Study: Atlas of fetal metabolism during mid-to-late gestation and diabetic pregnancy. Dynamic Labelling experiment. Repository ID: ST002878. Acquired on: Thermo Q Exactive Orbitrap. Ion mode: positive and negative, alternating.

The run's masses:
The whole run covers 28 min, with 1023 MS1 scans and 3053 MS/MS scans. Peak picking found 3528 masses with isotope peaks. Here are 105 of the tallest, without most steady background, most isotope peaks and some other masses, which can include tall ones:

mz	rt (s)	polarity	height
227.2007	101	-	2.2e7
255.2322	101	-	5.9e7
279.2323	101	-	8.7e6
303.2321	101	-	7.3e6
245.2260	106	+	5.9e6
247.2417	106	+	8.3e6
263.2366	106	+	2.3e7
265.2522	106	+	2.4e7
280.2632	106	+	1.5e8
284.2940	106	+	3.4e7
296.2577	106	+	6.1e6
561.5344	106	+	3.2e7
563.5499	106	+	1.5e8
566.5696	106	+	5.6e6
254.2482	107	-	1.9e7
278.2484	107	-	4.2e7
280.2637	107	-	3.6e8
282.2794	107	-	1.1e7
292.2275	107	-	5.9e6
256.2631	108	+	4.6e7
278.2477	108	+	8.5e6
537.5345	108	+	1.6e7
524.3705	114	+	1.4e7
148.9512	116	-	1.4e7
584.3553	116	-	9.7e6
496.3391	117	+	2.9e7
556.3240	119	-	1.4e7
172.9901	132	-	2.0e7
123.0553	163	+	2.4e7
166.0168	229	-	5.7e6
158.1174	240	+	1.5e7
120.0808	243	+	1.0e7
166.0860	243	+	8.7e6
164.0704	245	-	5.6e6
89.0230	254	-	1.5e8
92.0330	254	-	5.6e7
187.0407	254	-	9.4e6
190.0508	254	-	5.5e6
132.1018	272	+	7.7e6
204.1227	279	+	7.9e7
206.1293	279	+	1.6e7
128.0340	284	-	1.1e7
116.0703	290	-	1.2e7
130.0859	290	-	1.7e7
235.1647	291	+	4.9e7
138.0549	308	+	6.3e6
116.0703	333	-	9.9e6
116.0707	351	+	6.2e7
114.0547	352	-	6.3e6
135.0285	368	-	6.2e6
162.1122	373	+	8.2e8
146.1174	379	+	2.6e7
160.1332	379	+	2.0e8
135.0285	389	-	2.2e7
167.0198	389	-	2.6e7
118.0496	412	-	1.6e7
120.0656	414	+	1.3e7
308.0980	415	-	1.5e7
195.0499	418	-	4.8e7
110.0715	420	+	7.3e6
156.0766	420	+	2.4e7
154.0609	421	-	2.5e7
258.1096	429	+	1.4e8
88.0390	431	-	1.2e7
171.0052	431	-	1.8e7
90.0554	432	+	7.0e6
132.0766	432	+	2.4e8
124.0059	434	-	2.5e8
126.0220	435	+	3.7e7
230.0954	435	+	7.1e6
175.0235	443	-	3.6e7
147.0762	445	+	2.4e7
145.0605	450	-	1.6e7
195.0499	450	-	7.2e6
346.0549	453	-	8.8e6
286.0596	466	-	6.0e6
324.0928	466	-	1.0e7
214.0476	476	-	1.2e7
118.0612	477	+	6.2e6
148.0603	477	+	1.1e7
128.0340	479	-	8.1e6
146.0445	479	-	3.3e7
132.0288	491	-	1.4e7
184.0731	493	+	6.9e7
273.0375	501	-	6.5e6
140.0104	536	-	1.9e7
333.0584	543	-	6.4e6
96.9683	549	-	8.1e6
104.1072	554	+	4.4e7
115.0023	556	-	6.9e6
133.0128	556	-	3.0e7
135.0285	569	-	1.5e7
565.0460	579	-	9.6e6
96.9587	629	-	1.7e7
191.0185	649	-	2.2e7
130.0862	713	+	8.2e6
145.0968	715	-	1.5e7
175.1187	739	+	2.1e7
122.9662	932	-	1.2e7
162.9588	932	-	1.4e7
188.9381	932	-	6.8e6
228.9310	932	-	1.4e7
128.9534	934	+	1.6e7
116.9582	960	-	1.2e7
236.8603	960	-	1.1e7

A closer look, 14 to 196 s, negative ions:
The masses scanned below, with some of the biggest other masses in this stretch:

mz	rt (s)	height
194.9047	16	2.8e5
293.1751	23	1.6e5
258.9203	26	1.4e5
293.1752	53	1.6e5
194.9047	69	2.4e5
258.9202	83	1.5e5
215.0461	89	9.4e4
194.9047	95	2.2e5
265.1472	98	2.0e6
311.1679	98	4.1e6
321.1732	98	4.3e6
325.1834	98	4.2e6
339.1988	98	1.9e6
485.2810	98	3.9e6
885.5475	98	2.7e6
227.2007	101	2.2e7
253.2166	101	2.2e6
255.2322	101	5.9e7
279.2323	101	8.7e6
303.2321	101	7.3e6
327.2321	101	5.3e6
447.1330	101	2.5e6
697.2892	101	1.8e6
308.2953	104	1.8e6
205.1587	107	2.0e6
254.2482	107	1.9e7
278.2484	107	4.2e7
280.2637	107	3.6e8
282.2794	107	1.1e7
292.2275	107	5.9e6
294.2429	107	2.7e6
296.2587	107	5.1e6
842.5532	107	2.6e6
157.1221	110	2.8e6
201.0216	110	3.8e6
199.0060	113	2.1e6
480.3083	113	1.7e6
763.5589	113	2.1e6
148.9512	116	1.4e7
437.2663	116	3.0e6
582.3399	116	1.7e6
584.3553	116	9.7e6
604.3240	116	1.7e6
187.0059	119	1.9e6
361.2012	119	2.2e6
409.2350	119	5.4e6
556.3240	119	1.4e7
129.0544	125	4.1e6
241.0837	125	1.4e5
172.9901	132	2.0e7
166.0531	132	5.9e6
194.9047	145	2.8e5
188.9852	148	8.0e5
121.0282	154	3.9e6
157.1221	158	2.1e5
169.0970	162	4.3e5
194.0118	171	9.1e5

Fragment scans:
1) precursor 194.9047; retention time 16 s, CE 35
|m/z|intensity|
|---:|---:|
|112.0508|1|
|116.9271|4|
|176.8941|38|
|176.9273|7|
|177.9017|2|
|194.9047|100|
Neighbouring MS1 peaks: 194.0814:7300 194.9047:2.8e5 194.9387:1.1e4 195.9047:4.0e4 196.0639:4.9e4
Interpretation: Likely inorganic or metal-containing ion.

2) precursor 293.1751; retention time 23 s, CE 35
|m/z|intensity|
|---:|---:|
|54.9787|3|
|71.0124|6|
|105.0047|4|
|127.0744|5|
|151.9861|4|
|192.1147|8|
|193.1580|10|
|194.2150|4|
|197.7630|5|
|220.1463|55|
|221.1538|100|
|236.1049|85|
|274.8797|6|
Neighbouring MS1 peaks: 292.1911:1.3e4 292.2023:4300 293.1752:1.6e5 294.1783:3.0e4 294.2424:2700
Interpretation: Tentatively CC(C)(C)C1=CC(O)(CCC(=O)O)C=C(C(C)(C)C)C1=O or a related isomer (C17H26O4, [M-H]-). Class: Prenol lipids.
Candidates for C17H26O4 [M-H]-, with the chance of each: CC(C)(C)C1=CC(O)(CCC(=O)O)C=C(C(C)(C)C)C1=O: 34%; 2-(3,5-ditert-butyl-4-hydroxyphenoxy)propanoic acid, CC(Oc1cc(C(C)(C)C)c(O)c(C(C)(C)C)c1)C(=O)O: 10%; not listed: 56%
Annotated peaks: 220.1463: C14H20O2-•; 221.1538: C14H21O2-; 236.1049: C13H16O4-•

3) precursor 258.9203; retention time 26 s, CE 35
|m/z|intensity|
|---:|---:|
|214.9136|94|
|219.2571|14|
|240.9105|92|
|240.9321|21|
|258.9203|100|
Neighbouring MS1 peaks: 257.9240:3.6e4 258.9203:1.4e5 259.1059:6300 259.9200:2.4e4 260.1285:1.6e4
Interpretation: Likely inorganic or metal-containing ion.

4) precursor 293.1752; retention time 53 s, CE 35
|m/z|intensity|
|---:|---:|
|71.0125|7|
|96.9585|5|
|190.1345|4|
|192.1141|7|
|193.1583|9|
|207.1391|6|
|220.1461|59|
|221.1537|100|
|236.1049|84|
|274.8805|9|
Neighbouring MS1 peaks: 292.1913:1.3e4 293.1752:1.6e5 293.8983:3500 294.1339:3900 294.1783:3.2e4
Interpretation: Ion C17H25O4-, likely [M-H]- of C17H26O4; structure open. This scan alone may not settle the call.
Candidates for C17H26O4 [M-H]-, with the chance of each: CC(C)(C)C1=CC(O)(CCC(=O)O)C=C(C(C)(C)C)C1=O: 33%; CCOC(=O)C1=CC(O)(C(C)(C)C)C(=O)C(C(C)(C)C)=C1: 4%; (3,5-ditert-butyl-4-hydroxyphenyl) 3-hydroxypropanoate, CC(C)(C)c1cc(OC(=O)CCO)cc(C(C)(C)C)c1O: 4%; not listed: 59%
Annotated peaks: 207.1391: C13H19O2-; 220.1461: C14H20O2-•; 236.1049: C13H16O4-•

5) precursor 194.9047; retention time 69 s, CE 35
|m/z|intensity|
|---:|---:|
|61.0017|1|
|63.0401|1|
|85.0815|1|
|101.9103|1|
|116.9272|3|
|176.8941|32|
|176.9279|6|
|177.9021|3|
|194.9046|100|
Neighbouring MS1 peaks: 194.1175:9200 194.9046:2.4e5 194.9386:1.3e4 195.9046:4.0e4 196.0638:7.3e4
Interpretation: Likely inorganic or metal-containing ion.

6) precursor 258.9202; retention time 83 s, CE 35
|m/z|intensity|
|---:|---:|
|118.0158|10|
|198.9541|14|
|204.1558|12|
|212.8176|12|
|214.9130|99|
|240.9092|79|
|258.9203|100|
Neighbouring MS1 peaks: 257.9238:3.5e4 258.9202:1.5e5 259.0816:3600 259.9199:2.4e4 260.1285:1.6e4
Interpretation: Likely inorganic or metal-containing ion.

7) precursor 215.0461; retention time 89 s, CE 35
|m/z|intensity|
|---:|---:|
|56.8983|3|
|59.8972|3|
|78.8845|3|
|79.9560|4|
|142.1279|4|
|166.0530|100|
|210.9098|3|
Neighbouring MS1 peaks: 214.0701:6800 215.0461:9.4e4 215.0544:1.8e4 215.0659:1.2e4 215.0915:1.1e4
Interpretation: Ranked ion formulas (unconfirmed): C11H7N2O3- 0.82. If right, neutral C11H8N2O3, [M-H]-.

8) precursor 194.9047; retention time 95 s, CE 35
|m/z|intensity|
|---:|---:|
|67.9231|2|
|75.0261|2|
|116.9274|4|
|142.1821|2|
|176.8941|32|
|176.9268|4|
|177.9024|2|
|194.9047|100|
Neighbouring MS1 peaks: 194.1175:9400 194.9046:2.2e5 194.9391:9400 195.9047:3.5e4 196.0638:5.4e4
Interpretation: Likely inorganic or metal-containing ion.

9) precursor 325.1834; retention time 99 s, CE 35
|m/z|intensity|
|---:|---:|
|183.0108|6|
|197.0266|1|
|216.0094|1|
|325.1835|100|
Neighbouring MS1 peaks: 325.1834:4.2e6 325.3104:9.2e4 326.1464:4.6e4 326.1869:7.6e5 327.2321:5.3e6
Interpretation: Ion formula C18H29O3S-; adduct and structure open. This scan alone may not settle the call.

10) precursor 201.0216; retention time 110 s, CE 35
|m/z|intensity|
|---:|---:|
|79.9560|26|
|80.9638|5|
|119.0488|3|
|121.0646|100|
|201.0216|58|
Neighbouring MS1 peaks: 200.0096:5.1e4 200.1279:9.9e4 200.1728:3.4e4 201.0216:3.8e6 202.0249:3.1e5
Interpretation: Ion formula C8H9O4S-; adduct and structure open. This scan alone may not settle the call.

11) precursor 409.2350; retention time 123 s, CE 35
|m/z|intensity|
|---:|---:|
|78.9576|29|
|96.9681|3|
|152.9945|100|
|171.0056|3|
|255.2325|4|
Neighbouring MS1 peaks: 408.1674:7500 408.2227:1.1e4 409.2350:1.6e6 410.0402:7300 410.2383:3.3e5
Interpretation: Ranked ion formulas (unconfirmed): C21H33N2O6- 0.14.

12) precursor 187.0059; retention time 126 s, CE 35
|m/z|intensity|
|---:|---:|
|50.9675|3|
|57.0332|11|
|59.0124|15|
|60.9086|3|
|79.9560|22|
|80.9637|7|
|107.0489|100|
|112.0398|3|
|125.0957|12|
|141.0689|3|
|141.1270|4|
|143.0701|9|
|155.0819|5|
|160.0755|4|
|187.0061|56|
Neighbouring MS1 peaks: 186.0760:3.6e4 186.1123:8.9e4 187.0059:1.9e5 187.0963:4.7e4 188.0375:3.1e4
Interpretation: Best ion formula, uncertain: C7H7O4S-. The call may need more than this one scan.

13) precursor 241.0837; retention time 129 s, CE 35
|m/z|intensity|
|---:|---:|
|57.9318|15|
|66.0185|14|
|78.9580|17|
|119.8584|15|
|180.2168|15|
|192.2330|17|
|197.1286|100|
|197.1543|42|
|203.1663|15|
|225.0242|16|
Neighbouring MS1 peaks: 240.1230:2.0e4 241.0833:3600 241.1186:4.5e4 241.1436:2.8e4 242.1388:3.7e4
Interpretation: Ion formula C8H18O6P-; adduct and structure open. This scan alone may not settle the call. Some main peaks are unassigned, so the spectrum may be mixed. The spectrum may be mixed.

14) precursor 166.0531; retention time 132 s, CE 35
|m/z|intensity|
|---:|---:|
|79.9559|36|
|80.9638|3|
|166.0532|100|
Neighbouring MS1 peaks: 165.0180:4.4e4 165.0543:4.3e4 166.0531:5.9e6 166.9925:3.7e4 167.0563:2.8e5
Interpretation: Likely inorganic or metal-containing ion. This scan alone may not settle the call.

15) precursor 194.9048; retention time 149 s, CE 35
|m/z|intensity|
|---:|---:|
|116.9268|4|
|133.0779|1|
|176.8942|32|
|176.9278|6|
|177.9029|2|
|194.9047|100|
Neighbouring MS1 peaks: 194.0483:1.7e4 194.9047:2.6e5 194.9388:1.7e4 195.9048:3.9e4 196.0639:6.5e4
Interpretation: Likely inorganic or metal-containing ion.

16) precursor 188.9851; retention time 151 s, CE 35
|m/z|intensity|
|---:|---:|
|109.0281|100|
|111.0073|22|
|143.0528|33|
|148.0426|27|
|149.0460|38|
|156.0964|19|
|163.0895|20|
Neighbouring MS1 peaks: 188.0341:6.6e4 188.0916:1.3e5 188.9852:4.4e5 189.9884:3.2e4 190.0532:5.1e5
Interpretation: Ion C6H5O5S-, likely [M-H]- of C6H6O5S; structure open. Some main peaks are unassigned, so the spectrum may be mixed.

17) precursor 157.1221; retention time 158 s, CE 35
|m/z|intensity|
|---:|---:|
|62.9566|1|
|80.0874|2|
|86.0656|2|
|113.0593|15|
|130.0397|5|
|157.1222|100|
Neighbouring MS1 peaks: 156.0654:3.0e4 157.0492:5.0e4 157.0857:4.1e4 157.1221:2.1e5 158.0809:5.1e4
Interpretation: Best ion formula, uncertain: C9H17O2-. This scan alone may not settle the call.

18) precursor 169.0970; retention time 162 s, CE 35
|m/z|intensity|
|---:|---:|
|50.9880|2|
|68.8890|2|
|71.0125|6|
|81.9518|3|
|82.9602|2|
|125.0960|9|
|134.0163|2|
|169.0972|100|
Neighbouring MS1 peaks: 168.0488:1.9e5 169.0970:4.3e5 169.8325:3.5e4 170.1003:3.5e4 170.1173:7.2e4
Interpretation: Best ion formula, uncertain: C8H13N2O2-. The call may need more than this one scan.

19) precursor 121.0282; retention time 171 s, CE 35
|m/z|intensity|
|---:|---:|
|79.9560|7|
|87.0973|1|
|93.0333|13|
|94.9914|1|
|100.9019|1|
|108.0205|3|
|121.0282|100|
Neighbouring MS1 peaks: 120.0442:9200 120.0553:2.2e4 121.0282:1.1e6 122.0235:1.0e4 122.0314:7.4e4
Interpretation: Losses from the precursor: CO to 93.0333. Low-mass fragments fit 108.0205 C4H2N3O-.

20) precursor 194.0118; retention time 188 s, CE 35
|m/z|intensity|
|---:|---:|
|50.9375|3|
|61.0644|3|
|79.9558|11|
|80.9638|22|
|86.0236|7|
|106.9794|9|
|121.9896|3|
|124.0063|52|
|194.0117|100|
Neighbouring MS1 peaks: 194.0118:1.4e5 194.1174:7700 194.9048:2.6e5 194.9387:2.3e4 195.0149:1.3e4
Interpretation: Ion C5H8NO5S-, likely [M-H]- of C5H9NO5S; structure open.

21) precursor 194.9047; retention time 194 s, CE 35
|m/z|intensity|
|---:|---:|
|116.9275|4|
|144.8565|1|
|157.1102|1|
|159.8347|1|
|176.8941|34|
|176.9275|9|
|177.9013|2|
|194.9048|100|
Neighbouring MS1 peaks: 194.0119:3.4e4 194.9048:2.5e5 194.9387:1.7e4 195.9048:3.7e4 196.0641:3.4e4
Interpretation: Likely inorganic or metal-containing ion.

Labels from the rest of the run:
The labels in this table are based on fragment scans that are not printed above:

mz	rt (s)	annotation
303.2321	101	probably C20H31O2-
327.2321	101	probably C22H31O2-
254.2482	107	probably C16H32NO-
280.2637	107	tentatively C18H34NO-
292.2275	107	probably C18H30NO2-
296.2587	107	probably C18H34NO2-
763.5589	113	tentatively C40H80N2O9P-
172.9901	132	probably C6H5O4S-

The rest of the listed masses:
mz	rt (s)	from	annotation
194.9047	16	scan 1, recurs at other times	probably an inorganic or metal-containing ion (perhaps background, or a peak's tail)
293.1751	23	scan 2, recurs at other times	tentatively CC(C)(C)C1=CC(O)(CCC(=O)O)C=C(C(C)(C)C)C1=O or an isomer, C17H26O4 [M-H]-, usually a lab contaminant (perhaps background, or a peak's tail)
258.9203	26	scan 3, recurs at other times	probably an inorganic or metal-containing ion (perhaps background, or a peak's tail)
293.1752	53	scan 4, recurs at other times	probably C17H26O4 [M-H]- (perhaps background, or a peak's tail)
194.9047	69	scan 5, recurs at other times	probably an inorganic or metal-containing ion (perhaps background, or a peak's tail)
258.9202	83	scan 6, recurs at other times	probably an inorganic or metal-containing ion (perhaps background, or a peak's tail)
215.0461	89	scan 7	no label
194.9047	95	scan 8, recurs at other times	probably an inorganic or metal-containing ion (perhaps background, or a peak's tail)
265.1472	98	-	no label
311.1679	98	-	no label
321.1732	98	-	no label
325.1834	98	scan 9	probably C18H29O3S-
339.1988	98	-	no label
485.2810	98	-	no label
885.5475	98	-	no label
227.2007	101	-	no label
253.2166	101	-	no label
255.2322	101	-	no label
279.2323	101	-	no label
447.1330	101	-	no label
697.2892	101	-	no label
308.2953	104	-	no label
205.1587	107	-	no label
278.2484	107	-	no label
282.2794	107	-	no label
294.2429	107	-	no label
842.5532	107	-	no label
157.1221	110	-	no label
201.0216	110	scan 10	probably C8H9O4S-
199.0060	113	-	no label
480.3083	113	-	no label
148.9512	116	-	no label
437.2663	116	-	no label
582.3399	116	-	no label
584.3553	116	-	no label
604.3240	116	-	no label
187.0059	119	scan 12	tentatively C7H7O4S-
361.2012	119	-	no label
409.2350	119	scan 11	no label
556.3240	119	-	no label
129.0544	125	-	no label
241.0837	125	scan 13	probably C8H18O6P- (the spectrum may be mixed)
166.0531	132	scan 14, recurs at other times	probably an inorganic or metal-containing ion (perhaps background, or a peak's tail)
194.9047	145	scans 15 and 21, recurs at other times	probably an inorganic or metal-containing ion (perhaps background, or a peak's tail)
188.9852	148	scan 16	probably C6H6O5S [M-H]- (the spectrum may be mixed)
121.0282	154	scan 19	no label
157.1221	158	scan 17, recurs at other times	tentatively C9H17O2- (perhaps background, or a peak's tail)
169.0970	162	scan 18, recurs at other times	tentatively C8H13N2O2- (perhaps background, or a peak's tail)
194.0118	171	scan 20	probably C5H9NO5S [M-H]-